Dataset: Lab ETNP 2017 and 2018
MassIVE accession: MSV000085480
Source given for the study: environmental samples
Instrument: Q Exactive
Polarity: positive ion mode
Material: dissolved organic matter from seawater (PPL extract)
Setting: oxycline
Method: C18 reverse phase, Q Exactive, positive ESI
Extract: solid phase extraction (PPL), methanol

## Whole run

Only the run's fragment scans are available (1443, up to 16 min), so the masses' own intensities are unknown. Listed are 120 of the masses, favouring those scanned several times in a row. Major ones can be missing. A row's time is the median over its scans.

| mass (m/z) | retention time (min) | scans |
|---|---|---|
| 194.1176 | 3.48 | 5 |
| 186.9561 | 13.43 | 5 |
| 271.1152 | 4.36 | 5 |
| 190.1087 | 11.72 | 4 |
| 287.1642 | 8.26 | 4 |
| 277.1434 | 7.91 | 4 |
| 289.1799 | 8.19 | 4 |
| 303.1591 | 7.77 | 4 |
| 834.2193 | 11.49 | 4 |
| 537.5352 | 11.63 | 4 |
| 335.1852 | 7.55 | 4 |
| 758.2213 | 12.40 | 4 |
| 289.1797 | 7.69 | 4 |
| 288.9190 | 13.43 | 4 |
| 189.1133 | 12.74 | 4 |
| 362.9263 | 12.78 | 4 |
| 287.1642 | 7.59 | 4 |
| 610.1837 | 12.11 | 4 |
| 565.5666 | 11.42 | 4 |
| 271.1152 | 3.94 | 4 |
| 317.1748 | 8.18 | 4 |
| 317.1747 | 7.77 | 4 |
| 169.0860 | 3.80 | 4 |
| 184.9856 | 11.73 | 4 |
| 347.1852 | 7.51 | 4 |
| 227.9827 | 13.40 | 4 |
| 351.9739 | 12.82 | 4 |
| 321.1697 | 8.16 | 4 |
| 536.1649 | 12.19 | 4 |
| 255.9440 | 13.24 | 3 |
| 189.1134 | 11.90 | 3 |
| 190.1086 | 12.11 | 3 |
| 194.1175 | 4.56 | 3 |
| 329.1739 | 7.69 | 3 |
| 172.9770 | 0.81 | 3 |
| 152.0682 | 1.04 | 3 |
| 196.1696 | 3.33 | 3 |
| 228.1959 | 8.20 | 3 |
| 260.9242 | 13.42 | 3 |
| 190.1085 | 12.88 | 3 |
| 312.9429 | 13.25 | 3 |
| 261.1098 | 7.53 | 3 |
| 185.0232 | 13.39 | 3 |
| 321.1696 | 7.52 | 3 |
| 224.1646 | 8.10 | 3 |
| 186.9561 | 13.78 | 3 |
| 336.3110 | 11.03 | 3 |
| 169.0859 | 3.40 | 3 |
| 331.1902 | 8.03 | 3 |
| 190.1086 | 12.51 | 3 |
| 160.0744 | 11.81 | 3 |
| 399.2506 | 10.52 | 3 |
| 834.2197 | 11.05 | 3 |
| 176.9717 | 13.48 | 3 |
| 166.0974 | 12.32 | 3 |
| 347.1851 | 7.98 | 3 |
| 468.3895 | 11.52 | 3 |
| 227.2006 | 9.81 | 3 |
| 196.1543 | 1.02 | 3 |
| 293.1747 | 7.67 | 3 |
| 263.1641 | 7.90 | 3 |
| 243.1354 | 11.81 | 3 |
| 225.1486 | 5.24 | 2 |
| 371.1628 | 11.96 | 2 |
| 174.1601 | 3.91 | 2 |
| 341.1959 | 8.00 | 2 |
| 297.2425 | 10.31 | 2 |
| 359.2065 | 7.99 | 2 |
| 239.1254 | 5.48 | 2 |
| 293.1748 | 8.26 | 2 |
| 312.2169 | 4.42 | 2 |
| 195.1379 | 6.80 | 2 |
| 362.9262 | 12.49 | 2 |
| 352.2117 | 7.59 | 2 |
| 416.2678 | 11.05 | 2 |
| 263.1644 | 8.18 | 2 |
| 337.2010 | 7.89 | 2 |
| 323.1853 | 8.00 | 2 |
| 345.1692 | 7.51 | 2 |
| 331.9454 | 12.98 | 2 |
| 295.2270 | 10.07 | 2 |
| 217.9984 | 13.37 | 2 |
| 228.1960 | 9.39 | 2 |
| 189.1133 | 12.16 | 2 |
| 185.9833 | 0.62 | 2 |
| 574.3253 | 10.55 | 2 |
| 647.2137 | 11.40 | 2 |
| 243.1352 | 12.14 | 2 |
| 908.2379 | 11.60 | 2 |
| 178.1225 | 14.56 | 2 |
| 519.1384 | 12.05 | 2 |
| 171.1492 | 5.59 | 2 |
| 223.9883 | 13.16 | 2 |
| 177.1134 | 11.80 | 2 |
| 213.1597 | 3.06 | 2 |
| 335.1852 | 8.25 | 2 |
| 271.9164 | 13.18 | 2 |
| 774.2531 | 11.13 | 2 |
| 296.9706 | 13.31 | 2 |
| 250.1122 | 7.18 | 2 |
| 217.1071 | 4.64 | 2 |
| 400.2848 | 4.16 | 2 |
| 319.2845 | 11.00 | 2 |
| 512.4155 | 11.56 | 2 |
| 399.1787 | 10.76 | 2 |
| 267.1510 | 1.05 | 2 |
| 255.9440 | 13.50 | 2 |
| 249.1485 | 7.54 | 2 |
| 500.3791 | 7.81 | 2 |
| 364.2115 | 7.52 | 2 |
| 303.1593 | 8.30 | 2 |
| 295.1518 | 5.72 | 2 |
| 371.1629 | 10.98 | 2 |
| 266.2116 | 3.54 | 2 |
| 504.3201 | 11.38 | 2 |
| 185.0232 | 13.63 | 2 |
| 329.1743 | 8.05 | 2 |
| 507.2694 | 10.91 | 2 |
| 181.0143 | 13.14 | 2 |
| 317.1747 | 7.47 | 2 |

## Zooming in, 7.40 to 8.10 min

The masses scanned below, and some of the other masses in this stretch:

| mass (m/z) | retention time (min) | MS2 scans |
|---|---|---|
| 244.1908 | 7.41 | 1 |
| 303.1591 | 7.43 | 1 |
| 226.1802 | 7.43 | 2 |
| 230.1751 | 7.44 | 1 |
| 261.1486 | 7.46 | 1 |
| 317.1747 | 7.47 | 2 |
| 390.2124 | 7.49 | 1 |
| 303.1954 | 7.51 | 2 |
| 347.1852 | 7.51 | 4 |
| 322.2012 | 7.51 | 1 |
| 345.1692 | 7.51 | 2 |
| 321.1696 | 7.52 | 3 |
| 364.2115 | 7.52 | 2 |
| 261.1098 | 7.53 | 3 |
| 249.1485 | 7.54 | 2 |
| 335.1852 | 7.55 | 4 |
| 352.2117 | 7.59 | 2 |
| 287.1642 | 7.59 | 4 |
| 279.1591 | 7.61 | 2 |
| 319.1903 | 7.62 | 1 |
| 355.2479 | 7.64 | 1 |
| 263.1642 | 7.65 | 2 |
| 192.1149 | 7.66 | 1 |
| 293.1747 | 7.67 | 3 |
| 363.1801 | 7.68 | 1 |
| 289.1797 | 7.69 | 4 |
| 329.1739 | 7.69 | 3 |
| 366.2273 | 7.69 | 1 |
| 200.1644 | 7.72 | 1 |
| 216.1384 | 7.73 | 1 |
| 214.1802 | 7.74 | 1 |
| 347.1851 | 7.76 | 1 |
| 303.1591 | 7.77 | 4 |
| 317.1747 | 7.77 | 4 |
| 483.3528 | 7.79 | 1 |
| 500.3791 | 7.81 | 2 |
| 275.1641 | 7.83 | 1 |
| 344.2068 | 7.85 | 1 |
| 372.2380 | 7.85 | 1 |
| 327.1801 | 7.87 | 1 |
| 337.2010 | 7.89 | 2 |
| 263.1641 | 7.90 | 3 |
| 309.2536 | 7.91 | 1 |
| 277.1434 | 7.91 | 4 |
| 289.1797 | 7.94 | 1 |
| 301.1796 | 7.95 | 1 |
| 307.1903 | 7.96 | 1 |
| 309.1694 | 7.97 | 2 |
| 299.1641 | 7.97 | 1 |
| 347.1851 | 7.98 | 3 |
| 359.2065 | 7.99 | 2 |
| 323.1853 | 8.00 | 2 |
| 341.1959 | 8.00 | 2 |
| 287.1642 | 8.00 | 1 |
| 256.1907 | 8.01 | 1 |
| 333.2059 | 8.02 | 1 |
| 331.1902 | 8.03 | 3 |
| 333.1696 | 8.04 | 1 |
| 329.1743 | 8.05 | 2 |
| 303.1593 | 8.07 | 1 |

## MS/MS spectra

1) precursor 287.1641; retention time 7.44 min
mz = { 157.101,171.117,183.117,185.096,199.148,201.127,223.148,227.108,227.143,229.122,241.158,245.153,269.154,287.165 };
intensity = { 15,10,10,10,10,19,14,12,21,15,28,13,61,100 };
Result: Composition C18H23O3+; not identified further.
Annotated peaks:
- m/z 157.101 C12H13+
- m/z 171.117 C13H15+
- m/z 183.117 C14H15+
- m/z 185.096 C13H13O+
- m/z 199.148 C15H19+
- m/z 201.127 C14H17O+
- m/z 223.148 C17H19+
- m/z 227.143 C16H19O+
- m/z 229.122 C15H17O2+
- m/z 241.158 C17H21O+
- m/z 245.153 C16H21O2+
- m/z 269.154 C18H21O2+
- m/z 287.165 precursor

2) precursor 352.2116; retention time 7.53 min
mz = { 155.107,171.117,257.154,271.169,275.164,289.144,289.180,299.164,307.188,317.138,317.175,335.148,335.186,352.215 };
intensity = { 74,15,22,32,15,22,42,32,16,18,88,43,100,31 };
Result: Composition C19H30NO5+; not identified further.
Annotated peaks:
- m/z 155.107 C9H15O2+
- m/z 171.117 C13H15+
- m/z 257.154 C17H21O2+
- m/z 271.169 C18H23O2+
- m/z 275.164 C17H23O3+
- m/z 289.144 C17H21O4+
- m/z 289.180 C18H25O3+
- m/z 299.164 C19H23O3+
- m/z 317.175 C19H25O4+
- m/z 335.186 C19H27O5+
- m/z 352.215 precursor

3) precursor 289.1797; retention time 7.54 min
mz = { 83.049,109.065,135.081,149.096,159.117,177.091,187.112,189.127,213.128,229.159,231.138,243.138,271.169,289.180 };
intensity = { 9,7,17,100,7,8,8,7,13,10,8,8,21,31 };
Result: Composition C18H25O3+; not identified further.
Annotated peaks:
- m/z 83.049 C5H7O+
- m/z 109.065 C7H9O+
- m/z 135.081 C9H11O+
- m/z 149.096 C10H13O+
- m/z 159.117 C12H15+
- m/z 177.091 C11H13O2+
- m/z 187.112 C13H15O+
- m/z 189.127 C13H17O+
- m/z 213.128 C15H17O+
- m/z 229.159 C16H21O+
- m/z 231.138 C15H19O2+
- m/z 243.138 C16H19O2+
- m/z 271.169 C18H23O2+
- m/z 289.180 precursor

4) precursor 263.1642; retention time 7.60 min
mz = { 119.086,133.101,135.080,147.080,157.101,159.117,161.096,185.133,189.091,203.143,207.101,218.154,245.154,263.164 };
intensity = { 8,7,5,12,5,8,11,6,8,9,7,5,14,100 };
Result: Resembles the [M+H-H2O]+ spectrum of artemisinin (CC1CCC2C(C)C(=O)OC3OC4(C)CCC1C32OO4, m/z 265.1434); the precursor differs by +CH2 -O. That gives C16H23O3+. The scaffold is a hypothesis.
Annotated peaks:
- m/z 119.086 C9H11+
- m/z 133.101 C10H13+
- m/z 135.080 C9H11O+
- m/z 147.080 C10H11O+
- m/z 157.101 C12H13+
- m/z 159.117 C12H15+
- m/z 161.096 C11H13O+
- m/z 185.133 C14H17+
- m/z 189.091 C12H13O2+
- m/z 203.143 C14H19O+
- m/z 207.101 C12H15O3+
- m/z 245.154 C16H21O2+
- m/z 263.164 precursor

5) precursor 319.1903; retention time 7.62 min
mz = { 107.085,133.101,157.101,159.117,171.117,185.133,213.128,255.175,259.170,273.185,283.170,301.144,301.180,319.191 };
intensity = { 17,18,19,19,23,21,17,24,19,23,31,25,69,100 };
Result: Composition C19H27O4+; not identified further.
Annotated peaks:
- m/z 107.085 C8H11+
- m/z 133.101 C10H13+
- m/z 157.101 C12H13+
- m/z 159.117 C12H15+
- m/z 171.117 C13H15+
- m/z 185.133 C14H17+
- m/z 213.128 C15H17O+
- m/z 255.175 C18H23O+
- m/z 259.170 C17H23O2+
- m/z 273.185 C18H25O2+
- m/z 283.170 C19H23O2+
- m/z 301.180 C19H25O3+
- m/z 319.191 precursor

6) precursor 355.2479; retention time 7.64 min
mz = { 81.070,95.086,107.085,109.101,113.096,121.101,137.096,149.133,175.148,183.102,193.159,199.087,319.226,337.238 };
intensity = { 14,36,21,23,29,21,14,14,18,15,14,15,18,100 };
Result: Composition C20H35O5+; not identified further.
Annotated peaks:
- m/z 81.070 C6H9+
- m/z 95.086 C7H11+
- m/z 107.085 C8H11+
- m/z 109.101 C8H13+
- m/z 113.096 C7H13O+
- m/z 121.101 C9H13+
- m/z 137.096 C9H13O+
- m/z 149.133 C11H17+
- m/z 175.148 C13H19+
- m/z 183.102 C10H15O3+
- m/z 193.159 C13H21O+
- m/z 319.226 C20H31O3+
- m/z 337.238 C20H33O4+

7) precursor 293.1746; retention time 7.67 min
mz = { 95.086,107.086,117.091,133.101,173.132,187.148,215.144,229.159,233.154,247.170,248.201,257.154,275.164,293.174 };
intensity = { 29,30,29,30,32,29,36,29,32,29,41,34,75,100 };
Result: Composition C17H25O4+; not identified further.
Annotated peaks:
- m/z 95.086 C7H11+
- m/z 107.086 C8H11+
- m/z 117.091 C6H13O2+
- m/z 133.101 C10H13+
- m/z 173.132 C13H17+
- m/z 187.148 C14H19+
- m/z 215.144 C15H19O+
- m/z 229.159 C16H21O+
- m/z 233.154 C15H21O2+
- m/z 247.170 C16H23O2+
- m/z 257.154 C17H21O2+
- m/z 275.164 C17H23O3+
- m/z 293.174 precursor

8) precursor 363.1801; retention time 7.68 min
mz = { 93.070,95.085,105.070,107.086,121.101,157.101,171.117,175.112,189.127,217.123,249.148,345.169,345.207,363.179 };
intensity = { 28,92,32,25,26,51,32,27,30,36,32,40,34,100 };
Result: Composition C20H27O6+; not identified further.
Annotated peaks:
- m/z 93.070 C7H9+
- m/z 95.085 C7H11+
- m/z 105.070 C8H9+
- m/z 107.086 C8H11+
- m/z 121.101 C9H13+
- m/z 157.101 C12H13+
- m/z 171.117 C13H15+
- m/z 175.112 C12H15O+
- m/z 189.127 C13H17O+
- m/z 217.123 C14H17O2+
- m/z 249.148 C15H21O3+
- m/z 345.169 C20H25O5+
- m/z 363.179 precursor

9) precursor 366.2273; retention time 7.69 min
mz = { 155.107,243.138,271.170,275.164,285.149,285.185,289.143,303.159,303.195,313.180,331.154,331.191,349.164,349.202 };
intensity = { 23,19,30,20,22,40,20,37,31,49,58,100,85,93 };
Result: Likely formula C20H28O5 ([M+NH4]+, ion C20H32NO5+).
Annotated peaks:
- m/z 155.107 C9H15O2+
- m/z 271.170 C18H23O2+
- m/z 275.164 C17H23O3+
- m/z 285.149 C18H21O3+
- m/z 285.185 C19H25O2+
- m/z 289.143 C17H21O4+
- m/z 303.159 C18H23O4+
- m/z 303.195 C19H27O3+
- m/z 313.180 C20H25O3+
- m/z 331.191 C20H27O4+
- m/z 349.202 C20H29O5+

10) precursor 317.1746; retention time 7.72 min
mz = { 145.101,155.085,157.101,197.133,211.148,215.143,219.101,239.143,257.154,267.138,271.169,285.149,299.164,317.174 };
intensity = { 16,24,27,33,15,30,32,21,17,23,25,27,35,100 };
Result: Composition C19H25O4+; not identified further.
Annotated peaks:
- m/z 145.101 C11H13+
- m/z 155.085 C12H11+
- m/z 157.101 C12H13+
- m/z 197.133 C15H17+
- m/z 211.148 C16H19+
- m/z 215.143 C15H19O+
- m/z 219.101 C13H15O3+
- m/z 239.143 C17H19O+
- m/z 257.154 C17H21O2+
- m/z 267.138 C18H19O2+
- m/z 271.169 C18H23O2+
- m/z 285.149 C18H21O3+
- m/z 299.164 C19H23O3+
- m/z 317.174 precursor

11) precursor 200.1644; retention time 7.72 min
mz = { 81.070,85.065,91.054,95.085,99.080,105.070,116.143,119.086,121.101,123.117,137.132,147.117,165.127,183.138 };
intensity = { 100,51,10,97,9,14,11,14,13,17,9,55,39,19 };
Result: Composition C11H22NO2+; not identified further.
Annotated peaks:
- m/z 81.070 C6H9+
- m/z 85.065 C5H9O+
- m/z 91.054 C7H7+
- m/z 95.085 C7H11+
- m/z 99.080 C6H11O+
- m/z 105.070 C8H9+
- m/z 116.143 C7H18N+
- m/z 119.086 C9H11+
- m/z 121.101 C9H13+
- m/z 123.117 C9H15+
- m/z 137.132 C10H17+
- m/z 147.117 C11H15+
- m/z 165.127 C11H17O+
- m/z 183.138 C11H19O2+

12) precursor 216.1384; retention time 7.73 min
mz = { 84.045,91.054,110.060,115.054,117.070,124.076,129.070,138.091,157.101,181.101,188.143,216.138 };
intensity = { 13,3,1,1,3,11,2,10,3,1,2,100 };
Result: Likely formula C14H17NO ([M+H]+, ion C14H18NO+).
Annotated peaks:
- m/z 84.045 C4H6NO+
- m/z 91.054 C7H7+
- m/z 110.060 C6H8NO+
- m/z 115.054 C9H7+
- m/z 117.070 C9H9+
- m/z 124.076 C7H10NO+
- m/z 129.070 C10H9+
- m/z 138.091 C8H12NO+
- m/z 157.101 C12H13+
- m/z 181.101 C14H13+
- m/z 188.143 C13H18N+
- m/z 216.138 precursor
Candidates for C14H17NO [M+H]+, with the chance of each:
- 5-benzyl-1,2,5,6,7,8-hexahydropyrrolizin-3-one, O=C1CCC2CCC(Cc3ccccc3)N12: 45%
- something else: 55%

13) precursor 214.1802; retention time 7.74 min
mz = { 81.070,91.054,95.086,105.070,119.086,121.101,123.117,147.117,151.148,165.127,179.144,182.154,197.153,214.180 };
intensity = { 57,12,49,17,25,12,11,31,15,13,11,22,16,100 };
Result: Composition C12H24NO2+; not identified further.
Annotated peaks:
- m/z 81.070 C6H9+
- m/z 91.054 C7H7+
- m/z 95.086 C7H11+
- m/z 105.070 C8H9+
- m/z 119.086 C9H11+
- m/z 121.101 C9H13+
- m/z 123.117 C9H15+
- m/z 147.117 C11H15+
- m/z 151.148 C11H19+
- m/z 165.127 C11H17O+
- m/z 179.144 C12H19O+
- m/z 182.154 C11H20NO+
- m/z 197.153 C12H21O2+
- m/z 214.180 precursor

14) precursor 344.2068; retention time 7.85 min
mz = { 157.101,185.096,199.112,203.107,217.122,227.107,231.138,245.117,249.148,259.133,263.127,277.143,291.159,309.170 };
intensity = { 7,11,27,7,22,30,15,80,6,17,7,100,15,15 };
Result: Likely formula C17H26O6 ([M+NH4]+, ion C17H30NO6+).
Annotated peaks:
- m/z 157.101 C12H13+
- m/z 185.096 C13H13O+
- m/z 199.112 C14H15O+
- m/z 217.122 C14H17O2+
- m/z 227.107 C15H15O2+
- m/z 231.138 C15H19O2+
- m/z 245.117 C15H17O3+
- m/z 249.148 C15H21O3+
- m/z 259.133 C16H19O3+
- m/z 263.127 C15H19O4+
- m/z 277.143 C16H21O4+
- m/z 291.159 C17H23O4+
- m/z 309.170 C17H25O5+

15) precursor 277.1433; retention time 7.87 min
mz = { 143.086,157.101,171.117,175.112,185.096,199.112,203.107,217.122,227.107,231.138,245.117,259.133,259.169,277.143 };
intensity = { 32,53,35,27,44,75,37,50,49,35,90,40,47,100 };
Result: Composition C16H21O4+; not identified further.
Annotated peaks:
- m/z 143.086 C11H11+
- m/z 157.101 C12H13+
- m/z 171.117 C13H15+
- m/z 175.112 C12H15O+
- m/z 185.096 C13H13O+
- m/z 199.112 C14H15O+
- m/z 203.107 C13H15O2+
- m/z 217.122 C14H17O2+
- m/z 227.107 C15H15O2+
- m/z 231.138 C15H19O2+
- m/z 245.117 C15H17O3+
- m/z 259.133 C16H19O3+
- m/z 277.143 precursor

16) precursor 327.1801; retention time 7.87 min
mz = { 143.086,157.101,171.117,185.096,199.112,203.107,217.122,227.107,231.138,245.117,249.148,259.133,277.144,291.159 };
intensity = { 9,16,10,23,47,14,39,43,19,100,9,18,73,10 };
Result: Appears at about the same time as scan 14, and the two masses fit one molecule, C17H26O6, as [M+NH4]+ there and [M+H]+ here. That would make the ion C17H27O6+.
Annotated peaks:
- m/z 143.086 C11H11+
- m/z 157.101 C12H13+
- m/z 171.117 C13H15+
- m/z 199.112 C14H15O+
- m/z 217.122 C14H17O2+
- m/z 227.107 C15H15O2+
- m/z 231.138 C15H19O2+
- m/z 245.117 C15H17O3+
- m/z 249.148 C15H21O3+
- m/z 259.133 C16H19O3+
- m/z 277.144 C16H21O4+
- m/z 291.159 C17H23O4+

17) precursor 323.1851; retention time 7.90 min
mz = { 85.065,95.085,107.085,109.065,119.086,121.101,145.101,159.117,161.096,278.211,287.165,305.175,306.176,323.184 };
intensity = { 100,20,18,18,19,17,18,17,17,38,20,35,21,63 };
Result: Composition C18H27O5+; not identified further.
Annotated peaks:
- m/z 85.065 C5H9O+
- m/z 95.085 C7H11+
- m/z 107.085 C8H11+
- m/z 109.065 C7H9O+
- m/z 119.086 C9H11+
- m/z 121.101 C9H13+
- m/z 145.101 C11H13+
- m/z 159.117 C12H15+
- m/z 161.096 C11H13O+
- m/z 287.165 C18H23O3+
- m/z 305.175 C18H25O4+
- m/z 323.184 precursor

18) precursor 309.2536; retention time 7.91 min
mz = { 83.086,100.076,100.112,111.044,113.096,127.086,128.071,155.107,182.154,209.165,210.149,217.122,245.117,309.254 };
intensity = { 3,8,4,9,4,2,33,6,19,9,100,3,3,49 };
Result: Likely formula C18H32N2O2 ([M+H]+, ion C18H33N2O2+).
Annotated peaks:
- m/z 100.076 C5H10NO+
- m/z 111.044 C6H7O2+
- m/z 128.071 C6H10NO2+
- m/z 155.107 C9H15O2+
- m/z 182.154 C11H20NO+
- m/z 209.165 C12H21N2O+
- m/z 210.149 C12H20NO2+
- m/z 309.254 precursor
Candidates for C18H32N2O2 [M+H]+, with the chance of each:
- N,N'-dicyclohexylhexanediamide, O=C(CCCCC(=O)NC1CCCCC1)NC1CCCCC1: 48%
- N,N'-bis[(E)-hex-1-enyl]hexanediamide, CCCCC=CNC(=O)CCCCC(=O)NC=CCCCC: 3%
- something else: 49%

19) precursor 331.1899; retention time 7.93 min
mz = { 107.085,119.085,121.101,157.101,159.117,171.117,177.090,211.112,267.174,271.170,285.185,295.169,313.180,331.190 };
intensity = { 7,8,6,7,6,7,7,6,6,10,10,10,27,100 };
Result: Composition C20H27O4+; not identified further.
Annotated peaks:
- m/z 107.085 C8H11+
- m/z 119.085 C9H11+
- m/z 121.101 C9H13+
- m/z 157.101 C12H13+
- m/z 159.117 C12H15+
- m/z 171.117 C13H15+
- m/z 211.112 C15H15O+
- m/z 267.174 C19H23O+
- m/z 271.170 C18H23O2+
- m/z 285.185 C19H25O2+
- m/z 295.169 C20H23O2+
- m/z 313.180 C20H25O3+
- m/z 331.190 precursor

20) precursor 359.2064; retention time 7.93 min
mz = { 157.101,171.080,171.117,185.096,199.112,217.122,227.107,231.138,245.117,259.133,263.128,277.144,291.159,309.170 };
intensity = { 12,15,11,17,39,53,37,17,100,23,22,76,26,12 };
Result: Likely formula C18H30O7 ([M+H]+, ion C18H31O7+).
Annotated peaks:
- m/z 157.101 C12H13+
- m/z 171.080 C12H11O+
- m/z 171.117 C13H15+
- m/z 185.096 C13H13O+
- m/z 227.107 C15H15O2+
- m/z 231.138 C15H19O2+
- m/z 245.117 C15H17O3+
- m/z 259.133 C16H19O3+
- m/z 263.128 C15H19O4+
- m/z 277.144 C16H21O4+
- m/z 291.159 C17H23O4+
- m/z 309.170 C17H25O5+

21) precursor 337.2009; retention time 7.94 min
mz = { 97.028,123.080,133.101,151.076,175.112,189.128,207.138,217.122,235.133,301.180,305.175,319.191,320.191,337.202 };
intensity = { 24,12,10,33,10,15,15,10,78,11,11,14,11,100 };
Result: Composition C19H29O5+; not identified further.
Annotated peaks:
- m/z 97.028 C5H5O2+
- m/z 123.080 C8H11O+
- m/z 133.101 C10H13+
- m/z 151.076 C9H11O2+
- m/z 175.112 C12H15O+
- m/z 189.128 C13H17O+
- m/z 207.138 C13H19O2+
- m/z 217.122 C14H17O2+
- m/z 235.133 C14H19O3+
- m/z 301.180 C19H25O3+
- m/z 305.175 C18H25O4+
- m/z 319.191 C19H27O4+
- m/z 337.202 precursor

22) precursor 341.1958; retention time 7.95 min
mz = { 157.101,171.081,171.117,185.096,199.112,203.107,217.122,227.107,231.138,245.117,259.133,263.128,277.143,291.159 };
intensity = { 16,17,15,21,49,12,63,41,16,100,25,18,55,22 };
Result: Comes out with scan 20, and the two masses fit one molecule, C18H30O7, as [M+H]+ there and [M+H-H2O]+ here. That would make the ion C18H29O6+.
Annotated peaks:
- m/z 157.101 C12H13+
- m/z 171.081 C12H11O+
- m/z 171.117 C13H15+
- m/z 185.096 C13H13O+
- m/z 227.107 C15H15O2+
- m/z 231.138 C15H19O2+
- m/z 245.117 C15H17O3+
- m/z 259.133 C16H19O3+
- m/z 263.128 C15H19O4+
- m/z 277.143 C16H21O4+
- m/z 291.159 C17H23O4+

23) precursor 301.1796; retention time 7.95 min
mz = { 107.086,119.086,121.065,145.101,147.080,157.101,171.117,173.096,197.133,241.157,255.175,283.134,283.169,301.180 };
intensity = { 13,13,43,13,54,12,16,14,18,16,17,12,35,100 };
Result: Composition C19H25O3+; not identified further.
Annotated peaks:
- m/z 107.086 C8H11+
- m/z 119.086 C9H11+
- m/z 121.065 C8H9O+
- m/z 145.101 C11H13+
- m/z 147.080 C10H11O+
- m/z 157.101 C12H13+
- m/z 171.117 C13H15+
- m/z 173.096 C12H13O+
- m/z 197.133 C15H17+
- m/z 255.175 C18H23O+
- m/z 283.169 C19H23O2+
- m/z 301.180 precursor

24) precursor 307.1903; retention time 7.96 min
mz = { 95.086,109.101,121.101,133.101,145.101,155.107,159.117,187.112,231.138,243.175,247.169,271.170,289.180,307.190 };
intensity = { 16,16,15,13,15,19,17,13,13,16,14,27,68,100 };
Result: Composition C18H27O4+; not identified further.
Annotated peaks:
- m/z 95.086 C7H11+
- m/z 109.101 C8H13+
- m/z 121.101 C9H13+
- m/z 133.101 C10H13+
- m/z 145.101 C11H13+
- m/z 155.107 C9H15O2+
- m/z 159.117 C12H15+
- m/z 187.112 C13H15O+
- m/z 231.138 C15H19O2+
- m/z 243.175 C17H23O+
- m/z 247.169 C16H23O2+
- m/z 271.170 C18H23O2+
- m/z 289.180 C18H25O3+
- m/z 307.190 precursor

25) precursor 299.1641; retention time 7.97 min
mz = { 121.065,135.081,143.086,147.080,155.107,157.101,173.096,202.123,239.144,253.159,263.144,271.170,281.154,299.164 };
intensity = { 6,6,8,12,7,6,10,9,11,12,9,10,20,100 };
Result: Composition C19H23O3+; not identified further.
Annotated peaks:
- m/z 121.065 C8H9O+
- m/z 135.081 C9H11O+
- m/z 143.086 C11H11+
- m/z 147.080 C10H11O+
- m/z 155.107 C9H15O2+
- m/z 157.101 C12H13+
- m/z 173.096 C12H13O+
- m/z 239.144 C17H19O+
- m/z 253.159 C18H21O+
- m/z 263.144 C19H19O+
- m/z 271.170 C18H23O2+
- m/z 281.154 C19H21O2+
- m/z 299.164 precursor

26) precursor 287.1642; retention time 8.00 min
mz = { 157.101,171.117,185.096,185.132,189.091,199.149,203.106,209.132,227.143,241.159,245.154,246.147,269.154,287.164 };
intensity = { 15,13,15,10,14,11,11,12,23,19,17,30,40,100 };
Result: Composition C18H23O3+; not identified further.
Annotated peaks:
- m/z 157.101 C12H13+
- m/z 171.117 C13H15+
- m/z 185.096 C13H13O+
- m/z 185.132 C14H17+
- m/z 189.091 C12H13O2+
- m/z 199.149 C15H19+
- m/z 203.106 C13H15O2+
- m/z 209.132 C16H17+
- m/z 227.143 C16H19O+
- m/z 241.159 C17H21O+
- m/z 245.154 C16H21O2+
- m/z 269.154 C18H21O2+
- m/z 287.164 precursor

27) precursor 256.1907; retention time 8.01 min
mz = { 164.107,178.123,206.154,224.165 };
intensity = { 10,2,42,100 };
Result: Likely formula C14H25NO3 ([M+H]+, ion C14H26NO3+).
Annotated peaks:
- m/z 206.154 C13H20NO+
- m/z 224.165 C13H22NO2+

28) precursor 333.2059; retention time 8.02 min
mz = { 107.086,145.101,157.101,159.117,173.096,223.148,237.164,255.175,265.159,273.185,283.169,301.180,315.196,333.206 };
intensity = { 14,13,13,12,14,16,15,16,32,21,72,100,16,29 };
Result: Composition C20H29O4+; not identified further.
Annotated peaks:
- m/z 107.086 C8H11+
- m/z 145.101 C11H13+
- m/z 157.101 C12H13+
- m/z 159.117 C12H15+
- m/z 173.096 C12H13O+
- m/z 223.148 C17H19+
- m/z 237.164 C18H21+
- m/z 255.175 C18H23O+
- m/z 265.159 C19H21O+
- m/z 273.185 C18H25O2+
- m/z 283.169 C19H23O2+
- m/z 301.180 C19H25O3+
- m/z 315.196 C20H27O3+
- m/z 333.206 precursor

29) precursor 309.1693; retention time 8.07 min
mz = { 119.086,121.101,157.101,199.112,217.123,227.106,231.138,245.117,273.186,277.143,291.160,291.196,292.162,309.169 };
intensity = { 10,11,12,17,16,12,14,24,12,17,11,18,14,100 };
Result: Composition C17H25O5+; not identified further.
Annotated peaks:
- m/z 119.086 C9H11+
- m/z 121.101 C9H13+
- m/z 157.101 C12H13+
- m/z 199.112 C14H15O+
- m/z 217.123 C14H17O2+
- m/z 227.106 C15H15O2+
- m/z 231.138 C15H19O2+
- m/z 245.117 C15H17O3+
- m/z 277.143 C16H21O4+
- m/z 291.160 C17H23O4+
- m/z 309.169 precursor

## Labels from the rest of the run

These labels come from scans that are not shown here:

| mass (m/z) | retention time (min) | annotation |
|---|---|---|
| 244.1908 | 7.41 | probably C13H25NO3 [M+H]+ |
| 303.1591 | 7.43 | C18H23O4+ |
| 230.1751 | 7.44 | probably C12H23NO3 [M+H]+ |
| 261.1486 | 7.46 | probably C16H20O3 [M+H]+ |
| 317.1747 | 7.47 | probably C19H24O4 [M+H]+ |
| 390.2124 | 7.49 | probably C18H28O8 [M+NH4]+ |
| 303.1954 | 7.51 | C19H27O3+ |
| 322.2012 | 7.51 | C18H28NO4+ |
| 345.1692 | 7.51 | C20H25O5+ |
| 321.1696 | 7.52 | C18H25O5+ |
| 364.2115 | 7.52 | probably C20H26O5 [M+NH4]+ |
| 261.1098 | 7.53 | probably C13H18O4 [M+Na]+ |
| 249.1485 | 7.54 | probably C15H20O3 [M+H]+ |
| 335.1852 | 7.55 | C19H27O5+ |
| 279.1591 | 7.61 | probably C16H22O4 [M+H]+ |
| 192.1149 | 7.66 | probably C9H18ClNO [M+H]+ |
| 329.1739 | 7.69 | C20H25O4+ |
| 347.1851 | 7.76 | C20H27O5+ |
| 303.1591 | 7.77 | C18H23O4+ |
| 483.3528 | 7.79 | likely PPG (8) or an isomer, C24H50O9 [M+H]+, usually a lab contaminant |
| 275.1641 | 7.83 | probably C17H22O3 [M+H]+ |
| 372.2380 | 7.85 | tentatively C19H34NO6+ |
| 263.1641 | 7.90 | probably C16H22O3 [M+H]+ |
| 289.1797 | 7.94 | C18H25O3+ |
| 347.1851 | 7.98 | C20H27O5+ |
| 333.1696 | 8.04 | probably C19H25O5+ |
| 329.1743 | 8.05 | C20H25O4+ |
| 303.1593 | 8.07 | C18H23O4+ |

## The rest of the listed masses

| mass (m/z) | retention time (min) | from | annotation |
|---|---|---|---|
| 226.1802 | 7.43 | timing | probably [M+H-H2O]+ of the molecule that gives 244.1908 (C13H25NO3) |
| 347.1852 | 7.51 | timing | probably [M+H]+ of the molecule that gives 364.2115 (C20H26O5) |
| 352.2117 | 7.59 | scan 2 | C19H30NO5+ |
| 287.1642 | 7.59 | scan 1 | C18H23O3+ |
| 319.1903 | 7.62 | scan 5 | C19H27O4+ |
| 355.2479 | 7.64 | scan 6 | C20H35O5+ |
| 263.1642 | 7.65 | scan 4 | C16H23O3+ |
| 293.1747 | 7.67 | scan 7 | C17H25O4+ |
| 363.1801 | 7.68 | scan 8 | C20H27O6+ |
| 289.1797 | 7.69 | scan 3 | C18H25O3+ |
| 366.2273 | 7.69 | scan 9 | probably C20H28O5 [M+NH4]+ |
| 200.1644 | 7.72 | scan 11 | C11H22NO2+ |
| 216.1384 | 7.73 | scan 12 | probably C14H17NO [M+H]+ |
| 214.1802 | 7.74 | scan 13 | C12H24NO2+ |
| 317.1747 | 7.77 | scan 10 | C19H25O4+ |
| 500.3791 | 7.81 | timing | probably [M+NH4]+ of the molecule that gives 483.3528 (likely PPG (8) or an isomer), usually a lab contaminant |
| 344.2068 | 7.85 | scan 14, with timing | probably [M+NH4]+ of the molecule that gives 327.1801 (C17H26O6) |
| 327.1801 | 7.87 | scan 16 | probably C17H26O6 [M+H]+ |
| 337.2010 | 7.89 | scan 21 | C19H29O5+ |
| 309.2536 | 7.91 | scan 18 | probably C18H32N2O2 [M+H]+ |
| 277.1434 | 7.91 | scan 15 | C16H21O4+ |
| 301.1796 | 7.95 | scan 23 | C19H25O3+ |
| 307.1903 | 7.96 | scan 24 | C18H27O4+ |
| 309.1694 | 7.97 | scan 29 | C17H25O5+ |
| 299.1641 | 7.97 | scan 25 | C19H23O3+ |
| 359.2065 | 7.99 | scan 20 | probably C18H30O7 [M+H]+ |
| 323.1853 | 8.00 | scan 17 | C18H27O5+ |
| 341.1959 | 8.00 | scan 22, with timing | probably [M+H-H2O]+ of the molecule that gives 359.2065 (C18H30O7) |
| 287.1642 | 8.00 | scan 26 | C18H23O3+ |
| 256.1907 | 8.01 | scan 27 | probably C14H25NO3 [M+H]+ |
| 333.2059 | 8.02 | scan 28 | C20H29O4+ |
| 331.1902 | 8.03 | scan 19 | C20H27O4+ |

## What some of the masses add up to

- At 7.41 min, 2 masses probably come from one molecule, C13H25NO3: 244.1908 [M+H]+ and 226.1802 [M+H-H2O]+.
- At 7.52 min, 2 masses probably come from one molecule, C20H26O5: 364.2115 [M+NH4]+ and 347.1852 [M+H]+.
- At 7.79 min, 2 masses probably come from one molecule, likely PPG (8) or an isomer (C24H50O9), usually a lab contaminant: 483.3528 [M+H]+ and 500.3791 [M+NH4]+.
- At 7.87 min, 2 masses probably come from one molecule, C17H26O6: 327.1801 [M+H]+ and 344.2068 [M+NH4]+.
- At 7.99 min, 2 masses probably come from one molecule, C18H30O7: 359.2065 [M+H]+ and 341.1959 [M+H-H2O]+.